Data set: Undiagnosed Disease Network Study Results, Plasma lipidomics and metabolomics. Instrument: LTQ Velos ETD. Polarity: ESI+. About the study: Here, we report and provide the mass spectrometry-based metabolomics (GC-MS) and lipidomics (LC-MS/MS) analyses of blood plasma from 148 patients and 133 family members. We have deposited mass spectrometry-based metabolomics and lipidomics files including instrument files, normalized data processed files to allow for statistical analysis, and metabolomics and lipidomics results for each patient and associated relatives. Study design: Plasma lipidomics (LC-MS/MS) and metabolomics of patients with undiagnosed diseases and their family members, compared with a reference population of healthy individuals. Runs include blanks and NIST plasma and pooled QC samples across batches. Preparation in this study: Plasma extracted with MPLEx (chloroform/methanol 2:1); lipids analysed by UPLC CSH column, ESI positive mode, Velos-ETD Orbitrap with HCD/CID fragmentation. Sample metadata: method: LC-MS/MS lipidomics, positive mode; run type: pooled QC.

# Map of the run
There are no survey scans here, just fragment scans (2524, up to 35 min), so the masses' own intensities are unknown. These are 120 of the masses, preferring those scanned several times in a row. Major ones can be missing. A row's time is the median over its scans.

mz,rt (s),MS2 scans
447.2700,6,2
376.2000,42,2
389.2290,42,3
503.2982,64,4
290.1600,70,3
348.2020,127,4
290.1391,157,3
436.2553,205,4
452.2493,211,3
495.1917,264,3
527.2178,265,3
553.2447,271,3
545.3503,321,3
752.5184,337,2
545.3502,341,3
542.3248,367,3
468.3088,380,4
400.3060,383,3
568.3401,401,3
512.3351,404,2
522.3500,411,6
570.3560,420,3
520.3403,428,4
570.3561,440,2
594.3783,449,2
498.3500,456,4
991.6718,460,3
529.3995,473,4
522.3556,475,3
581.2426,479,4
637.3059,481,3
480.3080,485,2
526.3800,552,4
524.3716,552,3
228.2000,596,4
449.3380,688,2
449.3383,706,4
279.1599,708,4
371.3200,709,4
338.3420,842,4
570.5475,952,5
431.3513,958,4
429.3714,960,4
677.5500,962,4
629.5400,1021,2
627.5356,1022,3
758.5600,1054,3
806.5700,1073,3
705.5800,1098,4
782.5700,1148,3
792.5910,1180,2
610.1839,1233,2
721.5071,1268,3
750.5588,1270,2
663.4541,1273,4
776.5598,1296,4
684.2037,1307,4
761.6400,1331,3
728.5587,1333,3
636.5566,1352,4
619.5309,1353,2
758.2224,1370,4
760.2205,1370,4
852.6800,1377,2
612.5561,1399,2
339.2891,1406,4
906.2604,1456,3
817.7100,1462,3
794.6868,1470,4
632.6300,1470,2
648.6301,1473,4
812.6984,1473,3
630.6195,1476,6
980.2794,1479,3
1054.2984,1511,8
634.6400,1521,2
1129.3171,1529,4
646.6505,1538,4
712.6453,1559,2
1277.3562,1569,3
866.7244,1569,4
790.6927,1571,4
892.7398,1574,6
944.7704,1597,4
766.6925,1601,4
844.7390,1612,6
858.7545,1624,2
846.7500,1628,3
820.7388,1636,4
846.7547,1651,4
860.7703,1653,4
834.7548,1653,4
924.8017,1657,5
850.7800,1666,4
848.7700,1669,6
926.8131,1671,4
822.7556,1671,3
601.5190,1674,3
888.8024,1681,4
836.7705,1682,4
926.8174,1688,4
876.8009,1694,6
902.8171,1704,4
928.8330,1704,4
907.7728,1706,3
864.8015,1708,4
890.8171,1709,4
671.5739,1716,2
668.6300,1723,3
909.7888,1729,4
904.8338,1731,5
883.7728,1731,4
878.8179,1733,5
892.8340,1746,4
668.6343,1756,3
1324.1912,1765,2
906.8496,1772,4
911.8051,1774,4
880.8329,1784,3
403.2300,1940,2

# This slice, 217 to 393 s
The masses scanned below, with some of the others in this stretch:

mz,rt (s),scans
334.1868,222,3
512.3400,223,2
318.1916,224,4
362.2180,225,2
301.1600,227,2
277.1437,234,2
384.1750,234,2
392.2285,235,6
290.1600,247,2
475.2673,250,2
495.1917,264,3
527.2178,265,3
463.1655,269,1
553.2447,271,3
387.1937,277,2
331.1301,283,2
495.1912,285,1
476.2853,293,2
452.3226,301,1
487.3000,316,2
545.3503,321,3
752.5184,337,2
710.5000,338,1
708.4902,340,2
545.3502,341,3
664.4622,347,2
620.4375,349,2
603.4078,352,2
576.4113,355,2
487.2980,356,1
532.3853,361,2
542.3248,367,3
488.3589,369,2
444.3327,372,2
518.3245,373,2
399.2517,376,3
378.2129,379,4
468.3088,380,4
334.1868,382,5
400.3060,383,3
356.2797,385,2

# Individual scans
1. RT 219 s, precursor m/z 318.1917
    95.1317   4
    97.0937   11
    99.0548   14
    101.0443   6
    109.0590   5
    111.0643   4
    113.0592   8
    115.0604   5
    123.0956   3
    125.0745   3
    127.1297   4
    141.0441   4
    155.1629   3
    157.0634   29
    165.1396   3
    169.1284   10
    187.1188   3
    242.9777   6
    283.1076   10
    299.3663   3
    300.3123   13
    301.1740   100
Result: Ion formula C15H28NO6+; adduct and structure open. A better scan would help confirm this. Some main peaks are unassigned, so the spectrum may be mixed.

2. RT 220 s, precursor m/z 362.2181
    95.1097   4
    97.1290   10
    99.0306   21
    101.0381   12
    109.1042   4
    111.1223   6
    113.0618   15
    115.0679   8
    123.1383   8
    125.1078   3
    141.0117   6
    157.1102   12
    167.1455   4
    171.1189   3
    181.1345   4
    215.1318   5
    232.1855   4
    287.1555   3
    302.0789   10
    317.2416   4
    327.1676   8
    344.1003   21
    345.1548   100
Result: Ion formula C17H32NO7+; adduct and structure open. A better scan would help confirm this.

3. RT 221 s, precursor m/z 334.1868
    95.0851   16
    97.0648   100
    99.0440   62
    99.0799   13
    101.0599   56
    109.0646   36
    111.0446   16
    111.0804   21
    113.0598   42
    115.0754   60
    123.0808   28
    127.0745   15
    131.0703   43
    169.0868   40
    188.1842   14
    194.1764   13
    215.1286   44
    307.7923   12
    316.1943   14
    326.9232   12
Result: Ion C15H28NO7+, likely [M+NH4]+ of C15H24O7; structure open. A better scan would help confirm this.
Peak assignments: 215.1286 C11H19O4+; 169.0868 C9H13O3+; 131.0703 C6H11O3+; 123.0808 C8H11O+; 115.0754 C6H11O2+; 113.0598 C6H9O2+; 111.0804 C7H11O+; 111.0446 C6H7O2+; 109.0646 C7H9O+; 101.0599 C5H9O2+; 99.0799 C6H11O+; 99.0440 C5H7O2+; 97.0648 C6H9O+; 95.0851 C7H11+

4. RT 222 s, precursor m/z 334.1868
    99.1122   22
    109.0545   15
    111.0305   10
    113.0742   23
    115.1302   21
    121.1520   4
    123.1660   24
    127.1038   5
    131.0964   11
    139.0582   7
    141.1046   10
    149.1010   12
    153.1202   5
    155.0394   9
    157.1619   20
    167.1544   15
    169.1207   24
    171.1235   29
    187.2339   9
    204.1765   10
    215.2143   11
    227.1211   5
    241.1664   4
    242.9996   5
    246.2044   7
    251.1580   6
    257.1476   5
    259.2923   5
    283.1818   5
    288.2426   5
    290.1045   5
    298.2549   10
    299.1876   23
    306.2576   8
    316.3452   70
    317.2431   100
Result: Best ion formula, uncertain: C15H28NO7+. A better scan would help confirm this. Some main peaks are unassigned, so the spectrum may be mixed.

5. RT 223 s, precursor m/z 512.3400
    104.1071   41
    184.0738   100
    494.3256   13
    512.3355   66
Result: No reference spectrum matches. Candidate ion formulas, none certain: C31H46NO5+ 0.56. If C31H46NO5+: fragments: 494.3256 C31H44NO4+, 104.1071 C5H14NO+.

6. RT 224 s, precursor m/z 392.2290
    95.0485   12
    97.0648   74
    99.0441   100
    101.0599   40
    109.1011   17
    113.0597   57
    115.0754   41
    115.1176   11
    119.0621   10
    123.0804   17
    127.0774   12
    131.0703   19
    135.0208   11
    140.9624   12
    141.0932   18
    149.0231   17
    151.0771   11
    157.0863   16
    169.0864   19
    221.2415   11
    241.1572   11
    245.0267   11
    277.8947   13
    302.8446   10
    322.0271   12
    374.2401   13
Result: Best ion formula, uncertain: C18H34NO8+.
Peak assignments: 169.0864 C9H13O3+; 157.0863 C8H13O3+; 149.0231 C8H5O3+; 131.0703 C6H11O3+; 123.0804 C8H11O+; 115.0754 C6H11O2+; 113.0597 C6H9O2+; 109.1011 C8H13+; 101.0599 C5H9O2+; 99.0441 C5H7O2+; 97.0648 C6H9O+; 95.0485 C6H7O+

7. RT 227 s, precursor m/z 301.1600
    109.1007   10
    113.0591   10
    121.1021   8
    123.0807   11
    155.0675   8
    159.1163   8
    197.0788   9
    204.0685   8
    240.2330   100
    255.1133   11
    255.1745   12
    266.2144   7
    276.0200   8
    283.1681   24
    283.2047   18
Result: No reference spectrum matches. No formula scored well. Low-mass fragments fit 159.1163 C12H15+, 121.1021 C9H13+, 109.1007 C8H13+.

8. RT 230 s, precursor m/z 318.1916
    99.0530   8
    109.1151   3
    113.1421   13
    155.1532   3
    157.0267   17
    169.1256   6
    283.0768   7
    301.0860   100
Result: Best ion formula, uncertain: C15H28NO6+. A better scan would help confirm this. Some main peaks are unassigned, so the spectrum may be mixed.

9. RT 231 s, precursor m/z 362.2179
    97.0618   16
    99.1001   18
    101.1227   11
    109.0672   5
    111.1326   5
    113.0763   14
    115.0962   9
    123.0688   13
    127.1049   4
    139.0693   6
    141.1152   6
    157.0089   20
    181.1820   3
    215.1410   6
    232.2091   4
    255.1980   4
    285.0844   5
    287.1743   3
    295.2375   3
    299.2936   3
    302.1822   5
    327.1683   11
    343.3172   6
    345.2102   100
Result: Ion formula C17H32NO7+; adduct and structure open. A better scan would help confirm this. Some main peaks are unassigned, so the spectrum may be mixed.

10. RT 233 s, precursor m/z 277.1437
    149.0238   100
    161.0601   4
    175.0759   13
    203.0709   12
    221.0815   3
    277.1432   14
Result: Ion C16H21O4+, likely [M+H]+ of C16H20O4; structure open.
Peak assignments: 277.1432 C16H21O4+ precursor; 203.0709 C12H11O3+ (loss of C4H10O); 175.0759 C11H11O2+; 149.0238 C8H5O3+

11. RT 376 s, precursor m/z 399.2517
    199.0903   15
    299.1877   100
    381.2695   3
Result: Ion formula C18H40O7P+; adduct and structure open. A better scan would help confirm this.

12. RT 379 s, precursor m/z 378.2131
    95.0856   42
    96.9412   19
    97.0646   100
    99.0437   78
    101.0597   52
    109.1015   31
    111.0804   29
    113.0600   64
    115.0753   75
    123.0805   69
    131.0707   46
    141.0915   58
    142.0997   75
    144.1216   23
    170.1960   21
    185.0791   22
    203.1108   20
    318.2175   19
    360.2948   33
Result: Best ion formula, uncertain: C17H32NO8+. The call may need more than this one scan.
Peak assignments: 141.0915 C8H13O2+; 131.0707 C6H11O3+; 123.0805 C8H11O+; 115.0753 C6H11O2+; 113.0600 C6H9O2+; 111.0804 C7H11O+; 109.1015 C8H13+; 101.0597 C5H9O2+; 99.0437 C5H7O2+; 97.0646 C6H9O+; 95.0856 C7H11+

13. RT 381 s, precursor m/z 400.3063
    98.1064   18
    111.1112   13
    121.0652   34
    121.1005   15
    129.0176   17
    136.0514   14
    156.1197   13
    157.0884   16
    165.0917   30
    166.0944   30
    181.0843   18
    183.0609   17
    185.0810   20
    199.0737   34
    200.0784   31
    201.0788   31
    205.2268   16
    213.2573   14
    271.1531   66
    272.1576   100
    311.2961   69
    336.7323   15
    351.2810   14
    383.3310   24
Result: Best ion formula, uncertain: C22H42NO5+. A better scan would help confirm this.

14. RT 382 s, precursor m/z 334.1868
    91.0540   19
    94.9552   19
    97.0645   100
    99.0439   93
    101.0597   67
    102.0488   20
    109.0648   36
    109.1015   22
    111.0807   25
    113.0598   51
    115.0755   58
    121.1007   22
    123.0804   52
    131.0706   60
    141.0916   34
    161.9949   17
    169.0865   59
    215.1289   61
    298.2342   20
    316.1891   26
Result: Ion C15H28NO7+, likely [M+NH4]+ of C15H24O7; structure open. A better scan would help confirm this.
Peak assignments: 215.1289 C11H19O4+; 169.0865 C9H13O3+; 141.0916 C8H13O2+; 131.0706 C6H11O3+; 123.0804 C8H11O+; 121.1007 C9H13+; 115.0755 C6H11O2+; 113.0598 C6H9O2+; 111.0807 C7H11O+; 109.1015 C8H13+; 109.0648 C7H9O+; 101.0597 C5H9O2+; 99.0439 C5H7O2+; 97.0645 C6H9O+; 91.0540 C7H7+

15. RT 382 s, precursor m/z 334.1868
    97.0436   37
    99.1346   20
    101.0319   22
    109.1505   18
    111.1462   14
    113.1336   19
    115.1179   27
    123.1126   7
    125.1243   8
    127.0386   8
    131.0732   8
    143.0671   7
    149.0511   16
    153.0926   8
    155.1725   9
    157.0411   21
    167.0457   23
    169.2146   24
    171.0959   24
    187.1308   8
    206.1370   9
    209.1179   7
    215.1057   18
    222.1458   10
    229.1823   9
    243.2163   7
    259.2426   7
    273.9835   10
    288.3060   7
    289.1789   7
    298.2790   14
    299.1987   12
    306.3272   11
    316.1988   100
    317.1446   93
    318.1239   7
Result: Best ion formula, uncertain: C15H28NO7+. A better scan would help confirm this.

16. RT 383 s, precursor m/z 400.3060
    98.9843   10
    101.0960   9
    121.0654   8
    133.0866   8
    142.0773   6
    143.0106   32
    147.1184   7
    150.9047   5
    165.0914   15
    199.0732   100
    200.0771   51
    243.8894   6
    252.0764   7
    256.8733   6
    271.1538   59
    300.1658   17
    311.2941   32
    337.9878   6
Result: Ion formula C22H42NO5+; adduct and structure open. Some main peaks are unassigned, so the spectrum may be mixed.

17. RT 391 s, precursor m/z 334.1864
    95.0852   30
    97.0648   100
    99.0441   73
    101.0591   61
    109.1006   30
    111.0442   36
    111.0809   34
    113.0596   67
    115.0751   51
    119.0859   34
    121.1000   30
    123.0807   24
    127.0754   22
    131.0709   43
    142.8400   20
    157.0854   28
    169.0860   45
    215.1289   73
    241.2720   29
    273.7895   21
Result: Ion C15H28NO7+, likely [M+NH4]+ of C15H24O7; structure open. A better scan would help confirm this.
Peak assignments: 215.1289 C11H19O4+; 169.0860 C9H13O3+; 157.0854 C8H13O3+; 131.0709 C6H11O3+; 127.0754 C7H11O2+; 123.0807 C8H11O+; 119.0859 C9H11+; 115.0751 C6H11O2+; 113.0596 C6H9O2+; 111.0809 C7H11O+; 111.0442 C6H7O2+; 109.1006 C8H13+; 101.0591 C5H9O2+; 99.0441 C5H7O2+; 97.0648 C6H9O+; 95.0852 C7H11+

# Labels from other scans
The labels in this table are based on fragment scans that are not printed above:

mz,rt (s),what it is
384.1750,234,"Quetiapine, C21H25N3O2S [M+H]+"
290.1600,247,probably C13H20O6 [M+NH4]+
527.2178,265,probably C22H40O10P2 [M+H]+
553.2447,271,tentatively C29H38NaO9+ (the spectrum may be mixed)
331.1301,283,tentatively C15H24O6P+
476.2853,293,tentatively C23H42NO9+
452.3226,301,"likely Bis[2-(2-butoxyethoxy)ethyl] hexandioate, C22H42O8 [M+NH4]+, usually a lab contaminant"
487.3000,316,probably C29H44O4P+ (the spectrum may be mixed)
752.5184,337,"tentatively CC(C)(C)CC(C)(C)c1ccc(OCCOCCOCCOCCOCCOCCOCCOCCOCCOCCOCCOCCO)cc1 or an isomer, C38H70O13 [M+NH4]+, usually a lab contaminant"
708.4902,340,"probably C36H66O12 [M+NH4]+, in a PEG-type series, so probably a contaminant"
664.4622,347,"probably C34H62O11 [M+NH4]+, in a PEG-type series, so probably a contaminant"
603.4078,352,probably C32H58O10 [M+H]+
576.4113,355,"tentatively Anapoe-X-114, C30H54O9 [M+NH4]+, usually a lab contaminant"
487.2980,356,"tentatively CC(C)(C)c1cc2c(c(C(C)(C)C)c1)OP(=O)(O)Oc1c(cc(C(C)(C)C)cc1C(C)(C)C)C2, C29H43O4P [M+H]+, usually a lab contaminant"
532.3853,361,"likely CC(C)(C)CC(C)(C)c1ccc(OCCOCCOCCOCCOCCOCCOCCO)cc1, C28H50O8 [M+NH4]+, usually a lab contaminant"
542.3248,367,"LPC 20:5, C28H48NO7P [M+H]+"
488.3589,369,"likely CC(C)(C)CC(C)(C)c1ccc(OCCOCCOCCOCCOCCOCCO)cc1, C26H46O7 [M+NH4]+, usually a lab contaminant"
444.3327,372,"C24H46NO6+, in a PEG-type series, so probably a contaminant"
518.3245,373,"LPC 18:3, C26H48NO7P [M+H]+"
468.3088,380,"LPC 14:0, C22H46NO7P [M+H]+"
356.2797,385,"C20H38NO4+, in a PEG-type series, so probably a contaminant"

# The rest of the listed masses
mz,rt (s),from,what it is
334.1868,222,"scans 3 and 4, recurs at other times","probably C15H24O7 [M+NH4]+ (perhaps background, or a peak's tail)"
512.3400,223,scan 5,unknown
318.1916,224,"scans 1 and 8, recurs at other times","probably C15H28NO6+ (the spectrum may be mixed) (perhaps background, or a peak's tail)"
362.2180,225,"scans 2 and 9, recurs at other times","probably C17H32NO7+ (perhaps background, or a peak's tail)"
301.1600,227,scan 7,unknown
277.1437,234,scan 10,probably C16H20O4 [M+H]+
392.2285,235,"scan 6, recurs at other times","tentatively C18H34NO8+ (perhaps background, or a peak's tail)"
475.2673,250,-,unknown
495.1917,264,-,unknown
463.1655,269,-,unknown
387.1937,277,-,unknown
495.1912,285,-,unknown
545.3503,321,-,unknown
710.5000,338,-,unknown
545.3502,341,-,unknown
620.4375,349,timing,probably [M+NH4]+ of the molecule that gives 603.4078 (C32H58O10)
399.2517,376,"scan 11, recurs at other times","probably C18H40O7P+ (perhaps background, or a peak's tail)"
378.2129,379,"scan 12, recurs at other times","tentatively C17H32NO8+ (perhaps background, or a peak's tail)"
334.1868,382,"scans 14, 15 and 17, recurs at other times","probably C15H24O7 [M+NH4]+ (perhaps background, or a peak's tail)"
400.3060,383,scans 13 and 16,"tentatively C22H42NO5+, in a PEG-type series, so probably a contaminant"

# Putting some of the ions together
- At 352 s, 2 masses probably come from one molecule, C32H58O10: 603.4078 [M+H]+ and 620.4375 [M+NH4]+.